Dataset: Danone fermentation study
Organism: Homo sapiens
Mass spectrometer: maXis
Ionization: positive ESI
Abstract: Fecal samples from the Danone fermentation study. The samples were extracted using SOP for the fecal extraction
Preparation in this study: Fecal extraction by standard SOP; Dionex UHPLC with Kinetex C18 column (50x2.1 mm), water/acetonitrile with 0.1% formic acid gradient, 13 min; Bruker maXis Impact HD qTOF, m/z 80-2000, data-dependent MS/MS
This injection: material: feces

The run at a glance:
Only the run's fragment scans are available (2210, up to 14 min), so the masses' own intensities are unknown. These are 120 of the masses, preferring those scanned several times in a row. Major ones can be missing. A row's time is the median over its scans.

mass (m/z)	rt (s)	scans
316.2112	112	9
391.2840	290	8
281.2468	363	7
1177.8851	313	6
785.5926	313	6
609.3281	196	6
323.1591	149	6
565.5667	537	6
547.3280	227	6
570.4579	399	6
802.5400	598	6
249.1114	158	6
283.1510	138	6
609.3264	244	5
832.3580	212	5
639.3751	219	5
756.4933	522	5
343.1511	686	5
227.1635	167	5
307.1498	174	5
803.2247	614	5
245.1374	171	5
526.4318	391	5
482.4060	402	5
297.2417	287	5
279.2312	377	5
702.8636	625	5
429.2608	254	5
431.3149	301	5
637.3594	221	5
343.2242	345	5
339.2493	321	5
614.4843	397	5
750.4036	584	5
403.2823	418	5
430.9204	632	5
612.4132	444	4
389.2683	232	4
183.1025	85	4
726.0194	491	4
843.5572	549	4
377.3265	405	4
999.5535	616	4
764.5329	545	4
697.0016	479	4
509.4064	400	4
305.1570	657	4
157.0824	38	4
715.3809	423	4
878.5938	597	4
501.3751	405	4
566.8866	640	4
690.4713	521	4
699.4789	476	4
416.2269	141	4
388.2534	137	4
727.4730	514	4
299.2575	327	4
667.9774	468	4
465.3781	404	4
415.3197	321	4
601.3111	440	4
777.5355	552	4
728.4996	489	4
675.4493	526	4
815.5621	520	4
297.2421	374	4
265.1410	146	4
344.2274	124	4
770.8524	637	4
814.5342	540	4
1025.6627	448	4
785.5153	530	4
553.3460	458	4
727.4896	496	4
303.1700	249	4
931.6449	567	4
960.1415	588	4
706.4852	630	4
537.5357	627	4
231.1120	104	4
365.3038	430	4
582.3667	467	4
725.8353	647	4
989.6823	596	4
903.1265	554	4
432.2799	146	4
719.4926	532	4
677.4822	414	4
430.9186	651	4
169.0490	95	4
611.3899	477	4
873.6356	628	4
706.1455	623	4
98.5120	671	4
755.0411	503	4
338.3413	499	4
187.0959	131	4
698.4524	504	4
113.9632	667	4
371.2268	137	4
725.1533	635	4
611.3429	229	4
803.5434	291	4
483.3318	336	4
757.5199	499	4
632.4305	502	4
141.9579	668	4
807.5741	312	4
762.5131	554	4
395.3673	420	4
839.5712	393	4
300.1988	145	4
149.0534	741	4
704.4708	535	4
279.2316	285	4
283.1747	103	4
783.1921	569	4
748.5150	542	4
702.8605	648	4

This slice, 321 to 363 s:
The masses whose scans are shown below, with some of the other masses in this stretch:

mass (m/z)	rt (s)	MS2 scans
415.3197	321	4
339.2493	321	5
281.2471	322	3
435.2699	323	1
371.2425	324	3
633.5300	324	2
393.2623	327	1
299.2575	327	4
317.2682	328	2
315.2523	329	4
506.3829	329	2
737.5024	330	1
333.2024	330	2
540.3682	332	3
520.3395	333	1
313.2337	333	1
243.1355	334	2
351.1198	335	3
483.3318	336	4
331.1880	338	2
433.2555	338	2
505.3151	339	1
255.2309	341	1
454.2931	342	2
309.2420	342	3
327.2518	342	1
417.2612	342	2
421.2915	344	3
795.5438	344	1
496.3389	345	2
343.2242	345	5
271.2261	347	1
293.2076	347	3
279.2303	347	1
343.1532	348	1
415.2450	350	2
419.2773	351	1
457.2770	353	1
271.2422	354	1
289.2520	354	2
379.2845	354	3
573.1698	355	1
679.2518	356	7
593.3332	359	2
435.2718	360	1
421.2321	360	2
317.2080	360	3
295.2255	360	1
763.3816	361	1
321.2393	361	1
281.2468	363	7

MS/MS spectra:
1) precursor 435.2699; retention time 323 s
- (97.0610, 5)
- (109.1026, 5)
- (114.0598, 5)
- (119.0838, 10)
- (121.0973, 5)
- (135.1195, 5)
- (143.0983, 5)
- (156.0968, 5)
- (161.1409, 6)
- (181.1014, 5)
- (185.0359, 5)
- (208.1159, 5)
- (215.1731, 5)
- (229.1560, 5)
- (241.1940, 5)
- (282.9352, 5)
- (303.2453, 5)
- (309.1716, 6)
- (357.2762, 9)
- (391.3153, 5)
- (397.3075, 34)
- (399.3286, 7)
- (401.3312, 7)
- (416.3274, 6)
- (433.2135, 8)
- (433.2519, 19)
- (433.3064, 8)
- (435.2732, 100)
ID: No annotation.

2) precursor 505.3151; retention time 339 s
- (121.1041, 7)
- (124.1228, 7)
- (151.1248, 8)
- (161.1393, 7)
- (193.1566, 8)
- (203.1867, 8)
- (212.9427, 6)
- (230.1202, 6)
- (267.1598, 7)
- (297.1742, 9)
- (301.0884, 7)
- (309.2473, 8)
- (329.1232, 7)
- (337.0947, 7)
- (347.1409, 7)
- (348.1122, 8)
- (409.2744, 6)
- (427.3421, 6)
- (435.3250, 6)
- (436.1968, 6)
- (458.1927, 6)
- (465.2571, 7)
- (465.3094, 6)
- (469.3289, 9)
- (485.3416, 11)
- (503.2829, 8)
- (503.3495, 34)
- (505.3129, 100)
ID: Fragments with one fitting formula: 161.1393 C6H17N4O+.

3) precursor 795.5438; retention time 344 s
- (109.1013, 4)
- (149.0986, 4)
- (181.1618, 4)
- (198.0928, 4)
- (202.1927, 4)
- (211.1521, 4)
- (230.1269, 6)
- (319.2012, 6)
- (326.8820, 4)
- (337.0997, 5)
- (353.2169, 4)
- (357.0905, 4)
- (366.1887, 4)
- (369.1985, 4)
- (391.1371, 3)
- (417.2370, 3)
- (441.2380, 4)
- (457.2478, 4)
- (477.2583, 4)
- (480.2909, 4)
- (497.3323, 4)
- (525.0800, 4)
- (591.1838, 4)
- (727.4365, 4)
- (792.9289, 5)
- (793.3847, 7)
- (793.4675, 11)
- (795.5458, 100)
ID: Composition C39H80NaO14+; not identified further. This ion alone may not settle the call.

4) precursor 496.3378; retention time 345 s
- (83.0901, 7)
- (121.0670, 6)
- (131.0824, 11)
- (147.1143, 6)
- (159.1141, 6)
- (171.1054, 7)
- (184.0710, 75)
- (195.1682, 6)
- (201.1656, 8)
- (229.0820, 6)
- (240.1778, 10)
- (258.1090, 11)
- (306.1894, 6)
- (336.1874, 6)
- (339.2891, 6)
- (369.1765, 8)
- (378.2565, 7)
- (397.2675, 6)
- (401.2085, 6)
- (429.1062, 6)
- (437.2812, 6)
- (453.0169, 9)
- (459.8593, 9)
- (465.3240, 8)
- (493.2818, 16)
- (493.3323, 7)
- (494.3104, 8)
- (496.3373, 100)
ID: Ion formula probably C24H51NO7P+. This scan alone may not settle the call.

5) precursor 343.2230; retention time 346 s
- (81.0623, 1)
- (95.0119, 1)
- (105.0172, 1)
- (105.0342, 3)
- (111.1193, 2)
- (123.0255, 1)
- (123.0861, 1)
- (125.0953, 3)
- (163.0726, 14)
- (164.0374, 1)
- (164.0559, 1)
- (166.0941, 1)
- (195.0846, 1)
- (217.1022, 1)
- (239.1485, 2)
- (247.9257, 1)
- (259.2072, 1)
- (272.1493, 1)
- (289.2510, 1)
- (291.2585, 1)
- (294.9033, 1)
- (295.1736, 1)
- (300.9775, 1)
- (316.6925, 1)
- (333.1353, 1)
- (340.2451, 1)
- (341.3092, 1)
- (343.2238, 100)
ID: [M+Na]+ of C20H32O3, probably Grindelic acid, CC1=CCC2C(C)(C)CCCC2(C)C12CCC(C)(CC(=O)O)O2. This scan alone may not settle the call.
Possible structures for C20H32O3 [M+Na]+ (probability): 76% Grindelic acid, CC1=CCC2C(C)(C)CCCC2(C)C12CCC(C)(CC(=O)O)O2; 24% something else
Annotated peaks: m/z 343.2238 C20H32NaO3+ (precursor); m/z 163.0726 C8H12NaO2+; m/z 125.0953 C8H13O+; m/z 95.0119 C5H3O2+

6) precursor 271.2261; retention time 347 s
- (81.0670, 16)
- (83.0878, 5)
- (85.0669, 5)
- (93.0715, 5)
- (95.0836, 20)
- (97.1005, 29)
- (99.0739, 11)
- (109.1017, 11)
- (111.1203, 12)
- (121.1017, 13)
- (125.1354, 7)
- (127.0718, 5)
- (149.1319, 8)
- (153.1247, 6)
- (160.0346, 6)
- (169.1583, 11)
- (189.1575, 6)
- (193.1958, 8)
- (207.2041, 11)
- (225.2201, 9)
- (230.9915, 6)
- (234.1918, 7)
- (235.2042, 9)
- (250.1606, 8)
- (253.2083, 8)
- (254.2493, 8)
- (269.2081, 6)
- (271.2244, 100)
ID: Ion formula probably C16H31O3+.

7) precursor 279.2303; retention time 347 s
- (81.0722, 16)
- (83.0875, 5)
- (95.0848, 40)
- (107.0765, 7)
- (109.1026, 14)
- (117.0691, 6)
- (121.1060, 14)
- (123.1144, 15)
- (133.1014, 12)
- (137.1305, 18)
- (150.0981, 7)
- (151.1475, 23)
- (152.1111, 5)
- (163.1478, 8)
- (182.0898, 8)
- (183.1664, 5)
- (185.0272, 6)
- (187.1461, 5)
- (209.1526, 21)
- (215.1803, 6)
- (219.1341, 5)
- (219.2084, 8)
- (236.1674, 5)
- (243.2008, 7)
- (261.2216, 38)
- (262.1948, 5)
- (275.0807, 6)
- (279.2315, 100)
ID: Ion formula probably C18H31O2+.

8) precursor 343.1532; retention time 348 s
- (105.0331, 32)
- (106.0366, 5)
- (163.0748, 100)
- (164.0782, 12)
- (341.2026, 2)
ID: Likely Di(propylene glycol) dibenzoate, CC(COCC(C)OC(=O)c1ccccc1)OC(=O)c1ccccc1 or a close isomer (C20H22O5, [M+H]+). Likely class: Benzene and substituted derivatives.
Possible structures for C20H22O5 [M+H]+ (probability): 34% Di(propylene glycol) dibenzoate, CC(COCC(C)OC(=O)c1ccccc1)OC(=O)c1ccccc1; 11% 2-(2-benzoyloxypropoxy)propyl benzoate, CC(COC(=O)c1ccccc1)OCC(C)OC(=O)c1ccccc1; 10% 3-(3-benzoyloxypropoxy)propyl benzoate, O=C(OCCCOCCCOC(=O)c1ccccc1)c1ccccc1; 9% 2-(1-benzoyloxypropan-2-yloxy)propyl benzoate, CC(COC(=O)c1ccccc1)OC(C)COC(=O)c1ccccc1; 36% something else
Annotated peaks: m/z 163.0748 C10H11O2+; m/z 105.0331 C7H5O+

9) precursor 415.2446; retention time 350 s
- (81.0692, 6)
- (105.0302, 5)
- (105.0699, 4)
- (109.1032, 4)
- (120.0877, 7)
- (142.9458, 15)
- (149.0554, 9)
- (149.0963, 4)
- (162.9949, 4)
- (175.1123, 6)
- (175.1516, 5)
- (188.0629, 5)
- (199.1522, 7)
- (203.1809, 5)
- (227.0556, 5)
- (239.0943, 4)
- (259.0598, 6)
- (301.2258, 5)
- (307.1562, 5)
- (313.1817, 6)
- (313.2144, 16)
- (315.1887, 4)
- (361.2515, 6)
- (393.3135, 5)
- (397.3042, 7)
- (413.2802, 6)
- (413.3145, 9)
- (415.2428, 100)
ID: Ion formula probably C23H36NaO5+. This scan alone may not settle the call.

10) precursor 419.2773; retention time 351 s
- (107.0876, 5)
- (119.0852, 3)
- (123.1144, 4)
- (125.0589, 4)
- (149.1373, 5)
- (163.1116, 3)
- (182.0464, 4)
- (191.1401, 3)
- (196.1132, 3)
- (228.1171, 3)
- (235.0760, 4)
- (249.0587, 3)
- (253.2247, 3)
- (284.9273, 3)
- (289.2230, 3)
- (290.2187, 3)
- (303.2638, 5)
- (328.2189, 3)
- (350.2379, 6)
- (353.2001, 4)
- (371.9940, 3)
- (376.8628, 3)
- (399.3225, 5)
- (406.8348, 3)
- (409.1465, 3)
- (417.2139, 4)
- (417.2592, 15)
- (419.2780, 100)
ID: Ion formula probably C25H39O5+. This scan alone may not settle the call.

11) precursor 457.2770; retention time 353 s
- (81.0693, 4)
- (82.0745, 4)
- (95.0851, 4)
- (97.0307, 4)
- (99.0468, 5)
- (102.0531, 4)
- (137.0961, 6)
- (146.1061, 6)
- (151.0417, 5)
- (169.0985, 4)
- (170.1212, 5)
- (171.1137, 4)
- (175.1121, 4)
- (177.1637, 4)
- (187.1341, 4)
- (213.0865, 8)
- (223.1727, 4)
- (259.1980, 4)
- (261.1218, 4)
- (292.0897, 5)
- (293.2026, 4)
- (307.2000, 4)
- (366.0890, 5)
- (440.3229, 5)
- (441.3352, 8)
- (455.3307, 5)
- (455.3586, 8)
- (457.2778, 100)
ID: Composition C22H42NaO8+; not identified further. This ion alone may not settle the call.

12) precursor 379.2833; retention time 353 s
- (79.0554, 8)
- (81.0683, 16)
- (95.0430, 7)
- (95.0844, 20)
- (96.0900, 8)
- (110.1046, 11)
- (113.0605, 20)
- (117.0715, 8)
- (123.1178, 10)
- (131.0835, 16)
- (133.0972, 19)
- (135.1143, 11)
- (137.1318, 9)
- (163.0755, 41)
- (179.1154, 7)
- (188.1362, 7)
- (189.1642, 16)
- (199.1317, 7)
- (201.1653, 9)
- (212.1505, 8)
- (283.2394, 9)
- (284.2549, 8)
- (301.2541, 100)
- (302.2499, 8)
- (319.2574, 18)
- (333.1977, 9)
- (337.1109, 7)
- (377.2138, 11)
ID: Ion formula probably C23H39O4+.

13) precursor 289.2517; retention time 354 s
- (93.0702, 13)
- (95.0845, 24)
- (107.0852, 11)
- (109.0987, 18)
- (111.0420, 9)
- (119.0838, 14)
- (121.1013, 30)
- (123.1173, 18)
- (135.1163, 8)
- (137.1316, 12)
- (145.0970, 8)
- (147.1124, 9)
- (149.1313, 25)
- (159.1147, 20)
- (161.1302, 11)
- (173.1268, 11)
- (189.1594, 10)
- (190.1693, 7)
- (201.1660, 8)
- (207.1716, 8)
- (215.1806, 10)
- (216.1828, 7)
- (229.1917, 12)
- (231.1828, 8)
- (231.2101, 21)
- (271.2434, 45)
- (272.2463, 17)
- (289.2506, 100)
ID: Composition C20H33O+; not identified further.

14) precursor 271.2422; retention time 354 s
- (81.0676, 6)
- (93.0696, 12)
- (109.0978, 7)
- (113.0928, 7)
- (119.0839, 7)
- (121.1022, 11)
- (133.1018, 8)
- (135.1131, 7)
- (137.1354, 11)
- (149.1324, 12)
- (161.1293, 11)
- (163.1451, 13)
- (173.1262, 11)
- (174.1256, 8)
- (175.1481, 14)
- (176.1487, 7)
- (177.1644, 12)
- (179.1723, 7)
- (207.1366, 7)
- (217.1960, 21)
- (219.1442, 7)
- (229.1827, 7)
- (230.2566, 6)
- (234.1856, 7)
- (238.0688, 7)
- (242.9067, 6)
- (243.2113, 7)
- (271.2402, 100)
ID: Ion formula probably C20H31+.

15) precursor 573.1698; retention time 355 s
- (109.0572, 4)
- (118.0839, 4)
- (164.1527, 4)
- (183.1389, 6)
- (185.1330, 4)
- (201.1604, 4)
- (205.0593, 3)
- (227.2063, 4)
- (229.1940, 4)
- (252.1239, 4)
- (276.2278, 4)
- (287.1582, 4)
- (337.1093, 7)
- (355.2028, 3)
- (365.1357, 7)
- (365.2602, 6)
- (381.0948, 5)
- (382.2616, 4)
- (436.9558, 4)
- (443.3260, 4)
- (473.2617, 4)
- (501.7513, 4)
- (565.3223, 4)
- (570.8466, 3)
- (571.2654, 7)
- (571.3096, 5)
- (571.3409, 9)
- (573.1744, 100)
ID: Ion formula probably C30H30NaO10+. This scan alone may not settle the call.

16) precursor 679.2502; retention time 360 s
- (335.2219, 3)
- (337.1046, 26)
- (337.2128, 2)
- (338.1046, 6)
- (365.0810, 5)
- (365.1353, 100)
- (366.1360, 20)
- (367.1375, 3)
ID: Formula candidates: C38H40NaO10+ 0.37.

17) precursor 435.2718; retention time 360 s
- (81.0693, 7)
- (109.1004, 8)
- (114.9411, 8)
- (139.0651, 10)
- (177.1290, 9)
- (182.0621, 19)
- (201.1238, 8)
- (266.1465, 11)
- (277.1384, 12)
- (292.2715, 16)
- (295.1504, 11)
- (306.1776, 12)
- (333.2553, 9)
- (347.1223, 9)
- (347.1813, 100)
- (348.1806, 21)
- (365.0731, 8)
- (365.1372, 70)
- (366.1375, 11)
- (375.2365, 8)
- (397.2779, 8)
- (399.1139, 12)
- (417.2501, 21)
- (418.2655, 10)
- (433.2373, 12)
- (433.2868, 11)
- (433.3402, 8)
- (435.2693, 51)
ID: Fragments with one fitting formula: 109.1004 C8H13+, 81.0693 C6H9+.

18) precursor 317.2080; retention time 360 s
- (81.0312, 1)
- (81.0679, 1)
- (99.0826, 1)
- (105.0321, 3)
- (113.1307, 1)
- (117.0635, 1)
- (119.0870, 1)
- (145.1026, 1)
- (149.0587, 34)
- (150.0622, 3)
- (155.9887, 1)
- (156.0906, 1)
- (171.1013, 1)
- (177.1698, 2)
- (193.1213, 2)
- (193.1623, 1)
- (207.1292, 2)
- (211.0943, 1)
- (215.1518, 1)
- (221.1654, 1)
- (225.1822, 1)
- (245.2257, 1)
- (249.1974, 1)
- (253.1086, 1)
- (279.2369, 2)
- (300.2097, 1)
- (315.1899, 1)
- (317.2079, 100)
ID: Ion formula probably C18H30NaO3+.
Annotated peaks: m/z 317.2079 C18H30NaO3+ (precursor); m/z 193.1213 C12H17O2+; m/z 149.0587 C9H9O2+; m/z 105.0321 C7H5O+

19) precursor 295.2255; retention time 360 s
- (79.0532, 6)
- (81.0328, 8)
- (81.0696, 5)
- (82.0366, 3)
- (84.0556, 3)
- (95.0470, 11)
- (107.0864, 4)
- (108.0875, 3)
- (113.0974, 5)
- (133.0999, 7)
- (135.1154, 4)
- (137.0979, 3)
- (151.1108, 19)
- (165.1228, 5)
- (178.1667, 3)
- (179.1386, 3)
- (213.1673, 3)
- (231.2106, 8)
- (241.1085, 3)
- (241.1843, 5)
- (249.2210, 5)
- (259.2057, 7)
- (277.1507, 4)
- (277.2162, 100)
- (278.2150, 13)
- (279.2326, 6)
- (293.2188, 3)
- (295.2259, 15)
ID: Likely formula C18H30O3 ([M+H]+, ion C18H31O3+).
Annotated peaks: m/z 277.2162 C18H29O2+ (loss of H2O); m/z 259.2057 C18H27O+ (loss of 2 H2O); m/z 249.2210 C17H29O+ (loss of CH2O2); m/z 231.2106 C17H27+ (loss of CH2O2 + H2O); m/z 151.1108 C10H15O+; m/z 135.1154 C10H15+; m/z 133.0999 C10H13+; m/z 81.0696 C6H9+; m/z 81.0328 C5H5O+; m/z 79.0532 C6H7+

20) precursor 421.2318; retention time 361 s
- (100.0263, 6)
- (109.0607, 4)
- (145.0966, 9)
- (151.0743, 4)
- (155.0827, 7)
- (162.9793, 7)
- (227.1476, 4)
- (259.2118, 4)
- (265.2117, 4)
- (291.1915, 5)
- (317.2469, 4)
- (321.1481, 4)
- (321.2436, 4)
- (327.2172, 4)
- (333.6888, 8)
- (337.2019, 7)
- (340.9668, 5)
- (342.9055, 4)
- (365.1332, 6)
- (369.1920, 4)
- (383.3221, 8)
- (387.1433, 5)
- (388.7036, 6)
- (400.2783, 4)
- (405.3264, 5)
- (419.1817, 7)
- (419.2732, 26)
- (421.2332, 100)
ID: Ion formula probably C18H39NaO7P+.

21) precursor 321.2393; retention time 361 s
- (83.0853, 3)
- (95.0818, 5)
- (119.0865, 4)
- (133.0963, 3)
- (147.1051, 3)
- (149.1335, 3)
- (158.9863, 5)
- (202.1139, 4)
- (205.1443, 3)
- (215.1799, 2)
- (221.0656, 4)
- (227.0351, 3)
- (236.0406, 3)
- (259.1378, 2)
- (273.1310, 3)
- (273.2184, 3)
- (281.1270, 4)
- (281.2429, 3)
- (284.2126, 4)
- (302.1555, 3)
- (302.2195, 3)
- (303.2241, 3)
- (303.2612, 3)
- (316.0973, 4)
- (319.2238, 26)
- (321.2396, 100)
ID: Ion formula probably C18H34NaO3+. This scan alone may not settle the call.

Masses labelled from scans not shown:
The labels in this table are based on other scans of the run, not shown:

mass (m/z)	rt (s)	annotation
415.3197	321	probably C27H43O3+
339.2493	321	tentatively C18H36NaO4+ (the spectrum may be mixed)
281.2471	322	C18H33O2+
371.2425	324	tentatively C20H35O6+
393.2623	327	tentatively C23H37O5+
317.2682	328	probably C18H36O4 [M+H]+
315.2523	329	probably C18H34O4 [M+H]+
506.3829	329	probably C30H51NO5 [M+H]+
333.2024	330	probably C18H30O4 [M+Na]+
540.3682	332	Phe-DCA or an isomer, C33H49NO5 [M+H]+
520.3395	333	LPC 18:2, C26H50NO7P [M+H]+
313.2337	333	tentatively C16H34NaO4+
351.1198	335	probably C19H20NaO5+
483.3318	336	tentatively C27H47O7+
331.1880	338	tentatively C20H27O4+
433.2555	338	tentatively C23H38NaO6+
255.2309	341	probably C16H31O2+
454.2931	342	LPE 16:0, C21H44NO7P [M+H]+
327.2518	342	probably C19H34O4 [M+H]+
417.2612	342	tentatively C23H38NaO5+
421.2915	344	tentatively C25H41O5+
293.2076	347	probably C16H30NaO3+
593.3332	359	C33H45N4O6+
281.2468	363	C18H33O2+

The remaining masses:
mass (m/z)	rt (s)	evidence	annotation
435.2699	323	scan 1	not assigned
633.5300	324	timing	probably [2M+H]+ of the molecule that gives 317.2682 (C18H36O4)
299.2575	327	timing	probably [M+H-H2O]+ of the molecule that gives 317.2682 (C18H36O4)
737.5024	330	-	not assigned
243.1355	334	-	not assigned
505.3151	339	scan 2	not assigned
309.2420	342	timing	probably [M+H-H2O]+ of the molecule that gives 327.2518 (C19H34O4)
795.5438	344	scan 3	probably C39H80NaO14+
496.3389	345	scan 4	tentatively C24H51NO7P+
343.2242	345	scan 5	likely Grindelic acid, C20H32O3 [M+Na]+
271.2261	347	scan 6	tentatively C16H31O3+
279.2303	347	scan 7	tentatively C18H31O2+
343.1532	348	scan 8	likely Di(propylene glycol) dibenzoate or an isomer, C20H22O5 [M+H]+, usually a lab contaminant
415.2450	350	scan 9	tentatively C23H36NaO5+
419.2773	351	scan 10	tentatively C25H39O5+
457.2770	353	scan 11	probably C22H42NaO8+
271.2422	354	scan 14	tentatively C20H31+
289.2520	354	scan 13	probably C20H33O+
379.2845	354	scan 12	tentatively C23H39O4+
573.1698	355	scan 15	tentatively C30H30NaO10+
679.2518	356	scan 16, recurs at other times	not assigned (perhaps background, or a peak's tail)
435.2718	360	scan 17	not assigned
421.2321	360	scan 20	tentatively C18H39NaO7P+
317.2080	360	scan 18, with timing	probably [M+Na]+ of the molecule that gives 295.2255 (C18H30O3)
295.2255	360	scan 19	probably C18H30O3 [M+H]+
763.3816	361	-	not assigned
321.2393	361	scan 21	tentatively C18H34NaO3+

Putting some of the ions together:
- At 328 s, 3 masses probably come from one molecule, C18H36O4: 317.2682 [M+H]+, 299.2575 [M+H-H2O]+ and 633.5300 [2M+H]+.
- At 342 s, 2 masses probably come from one molecule, C19H34O4: 327.2518 [M+H]+ and 309.2420 [M+H-H2O]+.
- At 360 s, 2 masses probably come from one molecule, C18H30O3: 295.2255 [M+H]+ and 317.2080 [M+Na]+.